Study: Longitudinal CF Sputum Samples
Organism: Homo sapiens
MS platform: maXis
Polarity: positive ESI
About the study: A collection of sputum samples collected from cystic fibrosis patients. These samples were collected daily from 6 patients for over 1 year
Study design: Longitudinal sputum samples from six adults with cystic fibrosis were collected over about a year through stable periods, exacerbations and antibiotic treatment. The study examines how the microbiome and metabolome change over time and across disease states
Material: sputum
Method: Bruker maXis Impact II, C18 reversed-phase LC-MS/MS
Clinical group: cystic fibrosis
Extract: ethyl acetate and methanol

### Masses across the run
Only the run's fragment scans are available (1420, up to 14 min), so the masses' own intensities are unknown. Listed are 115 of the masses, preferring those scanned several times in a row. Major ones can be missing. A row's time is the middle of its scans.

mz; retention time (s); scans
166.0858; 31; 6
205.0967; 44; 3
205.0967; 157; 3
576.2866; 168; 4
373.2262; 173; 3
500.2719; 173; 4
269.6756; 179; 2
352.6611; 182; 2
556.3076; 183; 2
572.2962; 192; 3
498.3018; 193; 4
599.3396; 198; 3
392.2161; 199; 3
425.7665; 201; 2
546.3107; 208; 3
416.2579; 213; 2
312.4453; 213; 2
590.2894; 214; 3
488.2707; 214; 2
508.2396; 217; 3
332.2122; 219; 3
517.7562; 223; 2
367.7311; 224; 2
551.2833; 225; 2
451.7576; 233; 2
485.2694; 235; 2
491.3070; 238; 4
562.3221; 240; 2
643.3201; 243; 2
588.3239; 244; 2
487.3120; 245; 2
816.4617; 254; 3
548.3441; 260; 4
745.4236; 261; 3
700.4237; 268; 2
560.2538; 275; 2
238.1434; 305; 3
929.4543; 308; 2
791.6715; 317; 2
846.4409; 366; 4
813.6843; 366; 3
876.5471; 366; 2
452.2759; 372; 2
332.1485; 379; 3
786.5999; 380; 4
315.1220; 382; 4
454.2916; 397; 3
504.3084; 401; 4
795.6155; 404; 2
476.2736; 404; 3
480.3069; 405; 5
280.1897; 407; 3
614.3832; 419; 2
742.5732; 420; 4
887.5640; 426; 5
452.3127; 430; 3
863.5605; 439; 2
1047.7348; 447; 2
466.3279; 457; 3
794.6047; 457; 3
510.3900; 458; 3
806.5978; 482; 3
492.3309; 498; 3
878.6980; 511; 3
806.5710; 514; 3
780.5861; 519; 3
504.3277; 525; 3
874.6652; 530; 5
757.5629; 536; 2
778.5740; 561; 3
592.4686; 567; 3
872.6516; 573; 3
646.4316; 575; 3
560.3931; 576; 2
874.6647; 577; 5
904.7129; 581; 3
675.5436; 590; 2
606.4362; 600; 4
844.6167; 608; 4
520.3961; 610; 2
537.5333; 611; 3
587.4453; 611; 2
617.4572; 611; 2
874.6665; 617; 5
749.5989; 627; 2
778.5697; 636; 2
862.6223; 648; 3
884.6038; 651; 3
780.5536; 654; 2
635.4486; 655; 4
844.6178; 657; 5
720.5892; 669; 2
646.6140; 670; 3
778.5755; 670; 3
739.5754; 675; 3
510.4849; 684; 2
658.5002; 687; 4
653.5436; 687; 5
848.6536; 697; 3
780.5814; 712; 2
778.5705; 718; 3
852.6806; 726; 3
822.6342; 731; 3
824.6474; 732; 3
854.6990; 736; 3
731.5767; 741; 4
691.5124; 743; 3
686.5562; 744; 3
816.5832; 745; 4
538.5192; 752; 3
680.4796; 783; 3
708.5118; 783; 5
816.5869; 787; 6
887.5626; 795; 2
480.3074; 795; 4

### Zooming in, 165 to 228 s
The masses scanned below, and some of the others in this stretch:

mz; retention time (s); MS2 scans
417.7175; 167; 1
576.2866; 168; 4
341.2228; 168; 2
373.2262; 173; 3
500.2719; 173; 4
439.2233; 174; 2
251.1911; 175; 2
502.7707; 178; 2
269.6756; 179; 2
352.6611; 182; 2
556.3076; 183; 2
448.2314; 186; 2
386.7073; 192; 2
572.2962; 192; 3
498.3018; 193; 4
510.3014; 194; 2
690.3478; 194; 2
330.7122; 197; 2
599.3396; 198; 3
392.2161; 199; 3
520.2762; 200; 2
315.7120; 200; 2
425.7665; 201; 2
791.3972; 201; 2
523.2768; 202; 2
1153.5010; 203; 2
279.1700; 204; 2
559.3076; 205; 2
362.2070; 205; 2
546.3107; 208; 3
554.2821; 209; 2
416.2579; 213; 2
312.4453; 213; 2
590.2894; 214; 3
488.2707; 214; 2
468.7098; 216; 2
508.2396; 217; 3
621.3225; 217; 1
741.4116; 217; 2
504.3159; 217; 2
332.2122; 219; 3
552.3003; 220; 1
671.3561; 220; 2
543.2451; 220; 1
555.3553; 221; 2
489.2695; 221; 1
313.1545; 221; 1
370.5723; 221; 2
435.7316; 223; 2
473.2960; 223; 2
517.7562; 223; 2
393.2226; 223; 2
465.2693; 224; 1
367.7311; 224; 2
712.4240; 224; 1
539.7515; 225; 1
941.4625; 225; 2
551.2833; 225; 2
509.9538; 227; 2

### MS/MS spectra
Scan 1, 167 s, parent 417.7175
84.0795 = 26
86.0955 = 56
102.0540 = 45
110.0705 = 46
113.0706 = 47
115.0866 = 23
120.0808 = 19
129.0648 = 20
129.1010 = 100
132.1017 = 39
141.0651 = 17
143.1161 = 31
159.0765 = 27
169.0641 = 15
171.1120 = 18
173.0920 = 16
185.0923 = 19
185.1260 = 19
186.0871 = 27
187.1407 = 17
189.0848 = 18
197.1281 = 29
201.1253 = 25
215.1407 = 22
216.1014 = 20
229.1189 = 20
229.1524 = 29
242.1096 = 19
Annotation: Fragments with one fitting formula: 120.0808 C8H10N+, 115.0866 C5H11N2O+, 113.0706 C5H9N2O+, 102.0540 C4H8NO2+, 86.0955 C5H12N+, 84.0795 C5H10N+.

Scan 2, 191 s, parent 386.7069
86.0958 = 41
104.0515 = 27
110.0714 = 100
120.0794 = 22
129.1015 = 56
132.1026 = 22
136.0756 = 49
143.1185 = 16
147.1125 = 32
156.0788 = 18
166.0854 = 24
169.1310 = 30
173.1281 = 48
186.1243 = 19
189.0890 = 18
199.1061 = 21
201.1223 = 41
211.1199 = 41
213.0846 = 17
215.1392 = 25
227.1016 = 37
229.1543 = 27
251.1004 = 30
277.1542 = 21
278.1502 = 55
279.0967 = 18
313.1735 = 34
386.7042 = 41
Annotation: Fragments with one fitting formula: 143.1185 C7H15N2O+, 132.1026 C6H14NO2+, 86.0958 C5H12N+.

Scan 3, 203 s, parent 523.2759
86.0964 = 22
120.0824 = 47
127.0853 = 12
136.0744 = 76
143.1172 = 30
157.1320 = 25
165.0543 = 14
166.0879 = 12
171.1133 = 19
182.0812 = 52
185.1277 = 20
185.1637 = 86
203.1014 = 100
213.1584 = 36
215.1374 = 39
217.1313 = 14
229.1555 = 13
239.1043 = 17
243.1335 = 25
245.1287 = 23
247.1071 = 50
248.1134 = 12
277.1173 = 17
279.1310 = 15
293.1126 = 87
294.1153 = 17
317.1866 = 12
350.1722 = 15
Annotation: Likely formula C25H38N4O8 ([M+H]+, ion C25H39N4O8+). Class: Polypeptides.
Fragment ions:
- 86.0964 C5H12N+
- 127.0853 C6H11N2O+
- 136.0744 C8H10NO+
- 143.1172 C7H15N2O+
- 157.1320 C8H17N2O+
- 165.0543 C9H9O3+
- 171.1133 C8H15N2O2+
- 182.0812 C9H12NO3+
- 185.1277 C9H17N2O2+
- 185.1637 C10H21N2O+
- 203.1014 C8H15N2O4+
- 213.1584 C11H21N2O2+
- 215.1374 C10H19N2O3+
- 217.1313 C13H17N2O+
- 243.1335 C11H19N2O4+
- 245.1287 C14H17N2O2+
- 247.1071 C13H15N2O3+
- 277.1173 C14H17N2O4+
- 293.1126 C14H17N2O5+

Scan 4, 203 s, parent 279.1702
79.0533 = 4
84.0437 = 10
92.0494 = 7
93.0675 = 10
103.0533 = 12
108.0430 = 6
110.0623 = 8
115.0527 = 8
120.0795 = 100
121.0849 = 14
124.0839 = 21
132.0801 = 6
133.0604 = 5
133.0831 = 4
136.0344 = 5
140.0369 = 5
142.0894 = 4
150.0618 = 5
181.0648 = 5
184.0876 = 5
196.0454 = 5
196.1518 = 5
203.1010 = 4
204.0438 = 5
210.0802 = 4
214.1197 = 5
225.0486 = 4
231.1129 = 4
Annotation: Likely formula C15H22N2O3 ([M+H]+, ion C15H23N2O3+). Class: Carboxylic acids and derivatives.
Fragment ions:
- 79.0533 C6H7+
- 84.0437 C4H6NO+ (C11H17NO2 lost)
- 92.0494 C6H6N+ (C9H17NO3 lost)
- 103.0533 C8H7+ (C7H16N2O3 lost)
- 108.0430 C6H6NO+ (C9H17NO2 lost)
- 115.0527 C9H7+ (C6H16N2O3 lost)
- 120.0795 C8H10N+ (C7H13NO3 lost)
- 132.0801 C9H10N+ (C6H13NO3 lost)
- 133.0604 C4H9N2O3+ (C11H14 lost)
- 231.1129 C13H15N2O2+

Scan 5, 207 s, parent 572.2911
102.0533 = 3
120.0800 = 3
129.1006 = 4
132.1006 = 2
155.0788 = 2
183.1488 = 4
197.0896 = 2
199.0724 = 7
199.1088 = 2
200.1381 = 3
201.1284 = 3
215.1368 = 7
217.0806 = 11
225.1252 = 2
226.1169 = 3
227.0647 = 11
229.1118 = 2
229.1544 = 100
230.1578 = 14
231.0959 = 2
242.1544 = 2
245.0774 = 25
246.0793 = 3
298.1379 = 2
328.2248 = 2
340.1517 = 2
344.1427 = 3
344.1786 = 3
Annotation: Likely formula C25H41N5O10 ([M+H]+, ion C25H42N5O10+).
Fragment ions:
- 183.1488 C10H19N2O+
- 217.0806 C8H13N2O5+
- 227.0647 C9H11N2O5+
- 229.1544 C11H21N2O3+
- 245.0774 C9H13N2O6+

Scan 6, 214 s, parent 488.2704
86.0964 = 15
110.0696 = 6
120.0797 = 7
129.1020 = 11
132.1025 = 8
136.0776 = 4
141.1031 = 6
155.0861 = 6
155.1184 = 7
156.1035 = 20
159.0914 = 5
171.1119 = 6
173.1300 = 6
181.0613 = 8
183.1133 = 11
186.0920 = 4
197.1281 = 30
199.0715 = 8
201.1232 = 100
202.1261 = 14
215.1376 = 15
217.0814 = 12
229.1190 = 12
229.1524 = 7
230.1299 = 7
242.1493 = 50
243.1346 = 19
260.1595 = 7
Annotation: Likely formula C21H37N5O8 ([M+H]+, ion C21H38N5O8+).
Fragment ions:
- 86.0964 C5H12N+
- 110.0696 C5H8N3+
- 120.0797 C8H10N+
- 129.1020 C6H13N2O+
- 132.1025 C6H14NO2+
- 155.0861 C12H11+
- 155.1184 C8H15N2O+
- 159.0914 C10H11N2+
- 171.1119 C8H15N2O2+
- 181.0613 C8H9N2O3+
- 183.1133 C9H15N2O2+
- 186.0920 C12H12NO+
- 197.1281 C10H17N2O2+
- 199.0715 C8H11N2O4+
- 201.1232 C9H17N2O3+
- 215.1376 C10H19N2O3+
- 217.0814 C8H13N2O5+
- 229.1190 C10H17N2O4+
- 242.1493 C11H20N3O3+
- 243.1346 C11H19N2O4+
- 260.1595 C11H22N3O4+

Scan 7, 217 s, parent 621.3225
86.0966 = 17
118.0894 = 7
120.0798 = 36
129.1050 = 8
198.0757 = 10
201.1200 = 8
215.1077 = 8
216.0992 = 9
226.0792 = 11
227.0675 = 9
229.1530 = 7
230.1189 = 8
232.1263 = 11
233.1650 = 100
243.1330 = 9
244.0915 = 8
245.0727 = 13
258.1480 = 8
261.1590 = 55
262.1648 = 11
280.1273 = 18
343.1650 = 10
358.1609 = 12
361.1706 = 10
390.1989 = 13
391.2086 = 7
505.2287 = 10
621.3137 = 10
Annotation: Likely formula C29H44N6O9 ([M+H]+, ion C29H45N6O9+). Class: Carboxylic acids and derivatives.
Possible structures for C29H44N6O9 [M+H]+ (probability):
- CCC(C)C(NC(=O)C(N)Cc1ccccc1)C(=O)NC(CCC(=O)O)C(=O)NC(CC(N)=O)C(=O)NC(C(=O)O)C(C)C (in silico) (0.06)
- CC(C)CC(NC(=O)C(N)Cc1ccccc1)C(=O)NC(CCC(=O)O)C(=O)NC(CC(N)=O)C(=O)NC(C(=O)O)C(C)C (in silico) (0.05)
- none of these (0.89)
Fragment ions:
- 86.0966 C5H12N+
- 120.0798 C8H10N+
- 229.1530 C11H21N2O3+
- 233.1650 C14H21N2O+
- 244.0915 C9H14N3O5+
- 245.0727 C4H13N4O8+
- 258.1480 C16H20NO2+
- 261.1590 C15H21N2O2+
- 280.1273 C13H18N3O4+
- 343.1650 C19H23N2O4+
- 361.1706 C14H25N4O7+
- 505.2287 C24H33N4O8+ (C5H12N2O lost)

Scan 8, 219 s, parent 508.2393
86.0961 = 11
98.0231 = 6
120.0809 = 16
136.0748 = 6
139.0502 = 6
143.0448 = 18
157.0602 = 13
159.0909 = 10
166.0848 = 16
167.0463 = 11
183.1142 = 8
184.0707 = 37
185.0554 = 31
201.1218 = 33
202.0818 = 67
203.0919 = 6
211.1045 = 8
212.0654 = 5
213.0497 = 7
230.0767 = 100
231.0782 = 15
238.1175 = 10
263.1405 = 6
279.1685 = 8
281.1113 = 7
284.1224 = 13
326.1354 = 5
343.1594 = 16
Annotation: Fragments with one fitting formula: 120.0809 C8H10N+, 98.0231 C4H4NO2+, 86.0961 C5H12N+.

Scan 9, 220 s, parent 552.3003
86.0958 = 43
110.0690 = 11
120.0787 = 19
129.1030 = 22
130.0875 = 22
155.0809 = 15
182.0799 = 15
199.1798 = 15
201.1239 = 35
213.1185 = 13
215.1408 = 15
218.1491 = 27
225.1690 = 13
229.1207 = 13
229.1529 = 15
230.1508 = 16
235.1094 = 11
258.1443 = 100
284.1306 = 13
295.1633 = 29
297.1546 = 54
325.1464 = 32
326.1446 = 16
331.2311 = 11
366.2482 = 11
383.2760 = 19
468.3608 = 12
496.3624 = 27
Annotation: Best ion formula, uncertain: C26H42N5O8+. A better scan would help confirm this.
Fragment ions:
- 86.0958 C5H12N+
- 129.1030 C6H13N2O+
- 155.0809 C7H11N2O2+
- 182.0799 C9H12NO3+
- 199.1798 C11H23N2O+
- 201.1239 C9H17N2O3+
- 213.1185 C5H17N4O5+
- 218.1491 C9H20N3O3+
- 225.1690 C11H21N4O+
- 229.1207 C15H17O2+
- 229.1529 C11H21N2O3+
- 258.1443 C11H20N3O4+
- 295.1633 C15H23N2O4+
- 326.1446 C13H20N5O5+
- 331.2311 C15H31N4O4+

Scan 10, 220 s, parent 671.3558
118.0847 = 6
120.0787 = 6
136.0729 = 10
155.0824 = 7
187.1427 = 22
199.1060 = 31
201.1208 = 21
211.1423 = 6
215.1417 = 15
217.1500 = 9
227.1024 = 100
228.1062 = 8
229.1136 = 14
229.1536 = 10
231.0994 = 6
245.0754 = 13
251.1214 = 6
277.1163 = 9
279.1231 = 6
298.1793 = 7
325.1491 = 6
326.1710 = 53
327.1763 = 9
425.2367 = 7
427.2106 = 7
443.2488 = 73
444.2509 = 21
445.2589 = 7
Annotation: Fragments with one fitting formula: 118.0847 C5H12NO2+.

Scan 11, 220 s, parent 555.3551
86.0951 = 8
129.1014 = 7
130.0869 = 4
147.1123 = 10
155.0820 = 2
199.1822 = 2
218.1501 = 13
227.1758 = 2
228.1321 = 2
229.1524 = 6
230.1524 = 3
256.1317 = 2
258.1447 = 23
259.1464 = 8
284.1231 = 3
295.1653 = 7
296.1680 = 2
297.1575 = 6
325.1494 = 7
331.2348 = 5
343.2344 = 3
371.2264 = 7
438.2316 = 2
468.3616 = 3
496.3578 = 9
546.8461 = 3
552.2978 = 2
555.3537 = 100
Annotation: Fragments with one fitting formula: 130.0869 C6H12NO2+, 86.0951 C5H12N+.

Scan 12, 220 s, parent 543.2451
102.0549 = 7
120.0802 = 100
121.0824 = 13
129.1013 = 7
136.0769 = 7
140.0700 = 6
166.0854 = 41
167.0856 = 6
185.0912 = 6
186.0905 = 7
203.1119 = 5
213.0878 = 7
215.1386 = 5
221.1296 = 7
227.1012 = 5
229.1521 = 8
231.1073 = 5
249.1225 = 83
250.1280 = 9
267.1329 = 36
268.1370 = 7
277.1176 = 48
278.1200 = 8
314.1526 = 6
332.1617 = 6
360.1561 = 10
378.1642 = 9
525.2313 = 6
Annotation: Likely formula C27H34N4O8 ([M+H]+, ion C27H35N4O8+).
Possible structures for C27H34N4O8 [M+H]+ (probability):
- CC(O)C(NC(=O)C(CCC(=O)O)NC(=O)C(N)Cc1ccccc1)C(=O)NC(Cc1ccccc1)C(=O)O (in silico) (0.16)
- none of these (0.84)
Fragment ions:
- 102.0549 C4H8NO2+
- 120.0802 C8H10N+
- 129.1013 C6H13N2O+
- 140.0700 C7H10NO2+
- 166.0854 C9H12NO2+
- 167.0856 C13H11+
- 185.0912 C8H13N2O3+
- 186.0905 C12H12NO+
- 203.1119 C7H15N4O3+
- 213.0878 C9H13N2O4+
- 215.1386 C10H19N2O3+
- 221.1296 C17H17+
- 227.1012 C10H15N2O4+
- 229.1521 C11H21N2O3+
- 231.1073 C8H15N4O4+
- 249.1225 C13H17N2O3+
- 267.1329 C13H19N2O4+
- 277.1176 C14H17N2O4+
- 378.1642 C18H24N3O6+ (C9H11NO2 lost)
- 525.2313 C27H33N4O7+ (H2O lost)

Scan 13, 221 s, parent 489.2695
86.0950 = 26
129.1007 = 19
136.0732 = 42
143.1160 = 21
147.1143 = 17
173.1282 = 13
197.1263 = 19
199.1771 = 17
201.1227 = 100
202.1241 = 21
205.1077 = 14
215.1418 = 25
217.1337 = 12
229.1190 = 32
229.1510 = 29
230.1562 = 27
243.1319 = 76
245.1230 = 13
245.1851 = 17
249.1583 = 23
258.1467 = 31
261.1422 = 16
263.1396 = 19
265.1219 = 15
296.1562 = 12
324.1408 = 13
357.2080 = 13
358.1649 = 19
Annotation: Best ion formula, uncertain: C25H37N4O6+. This ion alone may not settle the call.
Fragment ions:
- 86.0950 C5H12N+
- 129.1007 C6H13N2O+
- 143.1160 C7H15N2O+
- 173.1282 C8H17N2O2+
- 197.1263 C10H17N2O2+
- 201.1227 C9H17N2O3+
- 215.1418 C15H19O+
- 217.1337 C13H17N2O+
- 229.1190 C10H17N2O4+
- 243.1319 C11H19N2O4+
- 245.1230 C9H17N4O4+
- 245.1851 C12H25N2O3+
- 249.1583 C14H21N2O2+
- 258.1467 C16H20NO2+
- 261.1422 C11H21N2O5+
- 265.1219 C18H17O2+
- 324.1408 C16H22NO6+ (C9H15N3 lost)
- 357.2080 C23H25N4+
- 358.1649 C20H24NO5+ (C5H13N3O lost)

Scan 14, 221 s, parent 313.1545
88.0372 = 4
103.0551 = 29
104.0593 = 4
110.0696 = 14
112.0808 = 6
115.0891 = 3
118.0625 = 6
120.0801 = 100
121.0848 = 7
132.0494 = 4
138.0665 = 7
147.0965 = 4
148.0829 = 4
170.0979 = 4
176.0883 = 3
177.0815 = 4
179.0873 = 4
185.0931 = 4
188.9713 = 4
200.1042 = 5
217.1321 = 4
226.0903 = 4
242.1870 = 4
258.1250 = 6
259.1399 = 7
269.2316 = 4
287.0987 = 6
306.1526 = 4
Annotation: Tentatively Phe-Phe, NC(Cc1ccccc1)C(=O)NC(Cc1ccccc1)C(=O)O or a related isomer (C18H20N2O3, [M+H]+). Class: Carboxylic acids and derivatives.
Fragment ions:
- 103.0551 C8H7+
- 120.0801 C8H10N+ (C10H11NO3 lost)

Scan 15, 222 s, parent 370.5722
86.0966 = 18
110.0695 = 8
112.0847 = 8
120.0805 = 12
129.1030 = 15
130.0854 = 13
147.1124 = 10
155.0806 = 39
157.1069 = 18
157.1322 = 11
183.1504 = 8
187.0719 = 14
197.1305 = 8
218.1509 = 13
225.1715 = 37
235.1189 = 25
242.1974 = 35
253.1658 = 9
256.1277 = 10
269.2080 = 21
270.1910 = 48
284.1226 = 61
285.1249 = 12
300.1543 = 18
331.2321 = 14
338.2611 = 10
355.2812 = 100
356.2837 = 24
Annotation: Fragments with one fitting formula: 129.1030 C6H13N2O+, 120.0805 C8H10N+, 86.0966 C5H12N+.

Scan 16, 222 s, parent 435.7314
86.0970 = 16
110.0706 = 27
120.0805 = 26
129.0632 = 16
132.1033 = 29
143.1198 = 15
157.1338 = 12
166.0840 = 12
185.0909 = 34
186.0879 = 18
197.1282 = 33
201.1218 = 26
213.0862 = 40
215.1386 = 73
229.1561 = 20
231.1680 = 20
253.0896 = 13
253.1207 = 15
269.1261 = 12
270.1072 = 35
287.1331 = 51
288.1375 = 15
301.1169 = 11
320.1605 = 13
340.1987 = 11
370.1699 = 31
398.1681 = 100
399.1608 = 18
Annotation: Fragments with one fitting formula: 157.1338 C8H17N2O+, 120.0805 C8H10N+, 86.0970 C5H12N+.

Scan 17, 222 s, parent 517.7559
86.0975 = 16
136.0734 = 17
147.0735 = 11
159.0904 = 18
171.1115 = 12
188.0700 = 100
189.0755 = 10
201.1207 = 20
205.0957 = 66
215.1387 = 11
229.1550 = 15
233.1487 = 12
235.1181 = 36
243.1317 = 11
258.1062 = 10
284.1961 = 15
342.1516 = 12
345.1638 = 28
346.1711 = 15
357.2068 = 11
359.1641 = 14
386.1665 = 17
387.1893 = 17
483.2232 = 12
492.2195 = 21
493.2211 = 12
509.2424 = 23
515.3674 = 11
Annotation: No confident match or formula.

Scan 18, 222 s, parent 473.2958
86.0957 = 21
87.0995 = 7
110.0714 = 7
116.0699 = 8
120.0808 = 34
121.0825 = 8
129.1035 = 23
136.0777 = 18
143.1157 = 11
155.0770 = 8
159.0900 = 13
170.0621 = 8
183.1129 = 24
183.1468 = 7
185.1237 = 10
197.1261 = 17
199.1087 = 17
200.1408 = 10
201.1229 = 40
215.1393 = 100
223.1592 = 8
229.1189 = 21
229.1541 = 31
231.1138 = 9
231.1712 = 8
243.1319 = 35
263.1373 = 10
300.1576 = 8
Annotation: Likely formula C22H40N4O7 ([M+H]+, ion C22H41N4O7+). A better scan would help confirm this.
Fragment ions:
- 86.0957 C5H12N+
- 110.0714 C5H8N3+
- 116.0699 C5H10NO2+
- 120.0808 C8H10N+
- 159.0900 C10H11N2+
- 183.1129 C9H15N2O2+
- 183.1468 C10H19N2O+
- 197.1261 C10H17N2O2+
- 200.1408 C14H18N+
- 201.1229 C9H17N2O3+
- 215.1393 C10H19N2O3+
- 229.1189 C10H17N2O4+
- 229.1541 C11H21N2O3+
- 243.1319 C11H19N2O4+

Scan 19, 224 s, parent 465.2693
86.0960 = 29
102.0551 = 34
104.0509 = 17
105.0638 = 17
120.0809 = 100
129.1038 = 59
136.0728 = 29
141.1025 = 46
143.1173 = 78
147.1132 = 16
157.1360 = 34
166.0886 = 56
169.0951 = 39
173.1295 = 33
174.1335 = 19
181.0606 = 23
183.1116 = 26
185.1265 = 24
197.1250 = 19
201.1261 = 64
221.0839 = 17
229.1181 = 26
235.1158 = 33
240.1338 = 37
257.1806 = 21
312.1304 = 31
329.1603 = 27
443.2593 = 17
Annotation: Fragments with one fitting formula: 141.1025 C7H13N2O+, 120.0809 C8H10N+, 102.0551 C4H8NO2+, 86.0960 C5H12N+.

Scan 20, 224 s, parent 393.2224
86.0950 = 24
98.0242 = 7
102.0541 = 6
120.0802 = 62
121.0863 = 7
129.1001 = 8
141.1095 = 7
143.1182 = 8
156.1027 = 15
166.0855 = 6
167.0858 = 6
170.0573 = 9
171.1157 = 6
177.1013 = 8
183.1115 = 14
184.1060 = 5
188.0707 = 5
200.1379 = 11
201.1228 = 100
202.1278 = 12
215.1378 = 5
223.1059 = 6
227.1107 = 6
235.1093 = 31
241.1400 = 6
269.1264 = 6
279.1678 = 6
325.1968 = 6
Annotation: Fragments with one fitting formula: 143.1182 C7H15N2O+, 120.0802 C8H10N+, 102.0541 C4H8NO2+, 98.0242 C4H4NO2+, 86.0950 C5H12N+.

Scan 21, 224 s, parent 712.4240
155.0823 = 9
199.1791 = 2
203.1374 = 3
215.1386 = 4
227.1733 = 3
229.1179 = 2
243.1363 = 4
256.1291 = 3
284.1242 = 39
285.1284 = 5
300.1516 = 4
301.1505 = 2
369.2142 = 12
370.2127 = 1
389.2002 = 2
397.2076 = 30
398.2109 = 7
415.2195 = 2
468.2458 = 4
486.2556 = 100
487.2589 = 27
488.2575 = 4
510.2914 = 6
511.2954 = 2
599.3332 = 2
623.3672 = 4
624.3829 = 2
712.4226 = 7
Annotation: Likely formula C33H57N7O10 ([M+H]+, ion C33H58N7O10+). Class: Carboxylic acids and derivatives.
Fragment ions:
- 468.2458 C21H34N5O7+
- 486.2556 C21H36N5O8+
- 510.2914 C24H40N5O7+
- 712.4226 C33H58N7O10+ (precursor)

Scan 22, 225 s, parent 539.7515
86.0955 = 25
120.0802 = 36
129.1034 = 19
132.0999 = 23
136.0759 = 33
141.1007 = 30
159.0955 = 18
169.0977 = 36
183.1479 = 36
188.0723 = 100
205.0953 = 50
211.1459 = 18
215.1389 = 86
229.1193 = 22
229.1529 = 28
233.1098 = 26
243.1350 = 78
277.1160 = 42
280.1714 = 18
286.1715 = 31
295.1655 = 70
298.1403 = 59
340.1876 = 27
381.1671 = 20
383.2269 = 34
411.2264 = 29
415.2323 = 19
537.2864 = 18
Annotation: Fragments with one fitting formula: 136.0759 C8H10NO+, 120.0802 C8H10N+, 86.0955 C5H12N+.

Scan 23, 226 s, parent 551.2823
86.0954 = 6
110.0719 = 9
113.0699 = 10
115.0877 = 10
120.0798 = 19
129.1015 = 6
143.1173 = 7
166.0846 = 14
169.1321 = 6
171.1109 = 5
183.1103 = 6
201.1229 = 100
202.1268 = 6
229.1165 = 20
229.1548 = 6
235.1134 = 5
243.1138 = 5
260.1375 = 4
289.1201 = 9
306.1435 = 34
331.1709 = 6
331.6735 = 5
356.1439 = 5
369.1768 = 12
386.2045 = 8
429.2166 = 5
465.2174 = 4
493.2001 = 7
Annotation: Likely formula C25H38N6O8 ([M+H]+, ion C25H39N6O8+).
Fragment ions:
- 86.0954 C5H12N+
- 113.0699 C5H9N2O+
- 120.0798 C8H10N+
- 129.1015 C6H13N2O+
- 143.1173 C7H15N2O+
- 166.0846 C9H12NO2+
- 169.1321 C9H17N2O+
- 201.1229 C9H17N2O3+
- 229.1548 C11H21N2O3+
- 235.1134 C6H15N6O4+
- 260.1375 C14H18N3O2+
- 306.1435 C15H20N3O4+
- 356.1439 C15H22N3O7+ (C10H17N3O lost)
- 465.2174 C23H33N2O8+ (C2H6N4 lost)
- 493.2001 C21H29N6O8+ (C4H10 lost)

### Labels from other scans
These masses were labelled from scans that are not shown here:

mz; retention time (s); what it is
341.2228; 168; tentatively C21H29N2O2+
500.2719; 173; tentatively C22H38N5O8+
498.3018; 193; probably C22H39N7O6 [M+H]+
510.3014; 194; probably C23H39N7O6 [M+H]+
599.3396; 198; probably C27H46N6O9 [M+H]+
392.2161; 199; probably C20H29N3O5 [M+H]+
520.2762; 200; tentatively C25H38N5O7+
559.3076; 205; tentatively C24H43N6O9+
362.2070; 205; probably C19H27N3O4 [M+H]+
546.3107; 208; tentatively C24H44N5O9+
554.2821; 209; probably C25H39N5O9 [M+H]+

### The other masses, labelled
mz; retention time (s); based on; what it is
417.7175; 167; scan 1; unlabelled
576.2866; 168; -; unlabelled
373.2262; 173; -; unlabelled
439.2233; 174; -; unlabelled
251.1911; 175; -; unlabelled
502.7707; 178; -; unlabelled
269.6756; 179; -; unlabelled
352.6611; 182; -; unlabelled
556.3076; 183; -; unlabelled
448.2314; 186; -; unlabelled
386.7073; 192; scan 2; unlabelled
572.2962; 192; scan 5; probably C25H41N5O10 [M+H]+
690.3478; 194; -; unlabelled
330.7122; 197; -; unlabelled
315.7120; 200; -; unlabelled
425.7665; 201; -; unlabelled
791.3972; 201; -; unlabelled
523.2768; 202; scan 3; probably C25H38N4O8 [M+H]+
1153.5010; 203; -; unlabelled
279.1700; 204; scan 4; probably C15H22N2O3 [M+H]+
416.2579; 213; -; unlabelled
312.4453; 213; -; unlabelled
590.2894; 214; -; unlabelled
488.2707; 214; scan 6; probably C21H37N5O8 [M+H]+
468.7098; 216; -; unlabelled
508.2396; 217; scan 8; unlabelled
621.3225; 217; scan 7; probably C29H44N6O9 [M+H]+
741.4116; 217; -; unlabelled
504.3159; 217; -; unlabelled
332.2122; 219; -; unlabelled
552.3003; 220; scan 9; tentatively C26H42N5O8+
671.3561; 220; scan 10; unlabelled
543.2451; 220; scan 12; probably C27H34N4O8 [M+H]+
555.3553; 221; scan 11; unlabelled
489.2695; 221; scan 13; tentatively C25H37N4O6+
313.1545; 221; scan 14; tentatively Phe-Phe or an isomer, C18H20N2O3 [M+H]+
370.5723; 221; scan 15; unlabelled
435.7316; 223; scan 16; unlabelled
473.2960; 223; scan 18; probably C22H40N4O7 [M+H]+
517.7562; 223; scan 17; unlabelled
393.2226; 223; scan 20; unlabelled
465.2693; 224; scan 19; unlabelled
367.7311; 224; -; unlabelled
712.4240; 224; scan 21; probably C33H57N7O10 [M+H]+
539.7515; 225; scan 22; unlabelled
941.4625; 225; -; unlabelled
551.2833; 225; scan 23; probably C25H38N6O8 [M+H]+
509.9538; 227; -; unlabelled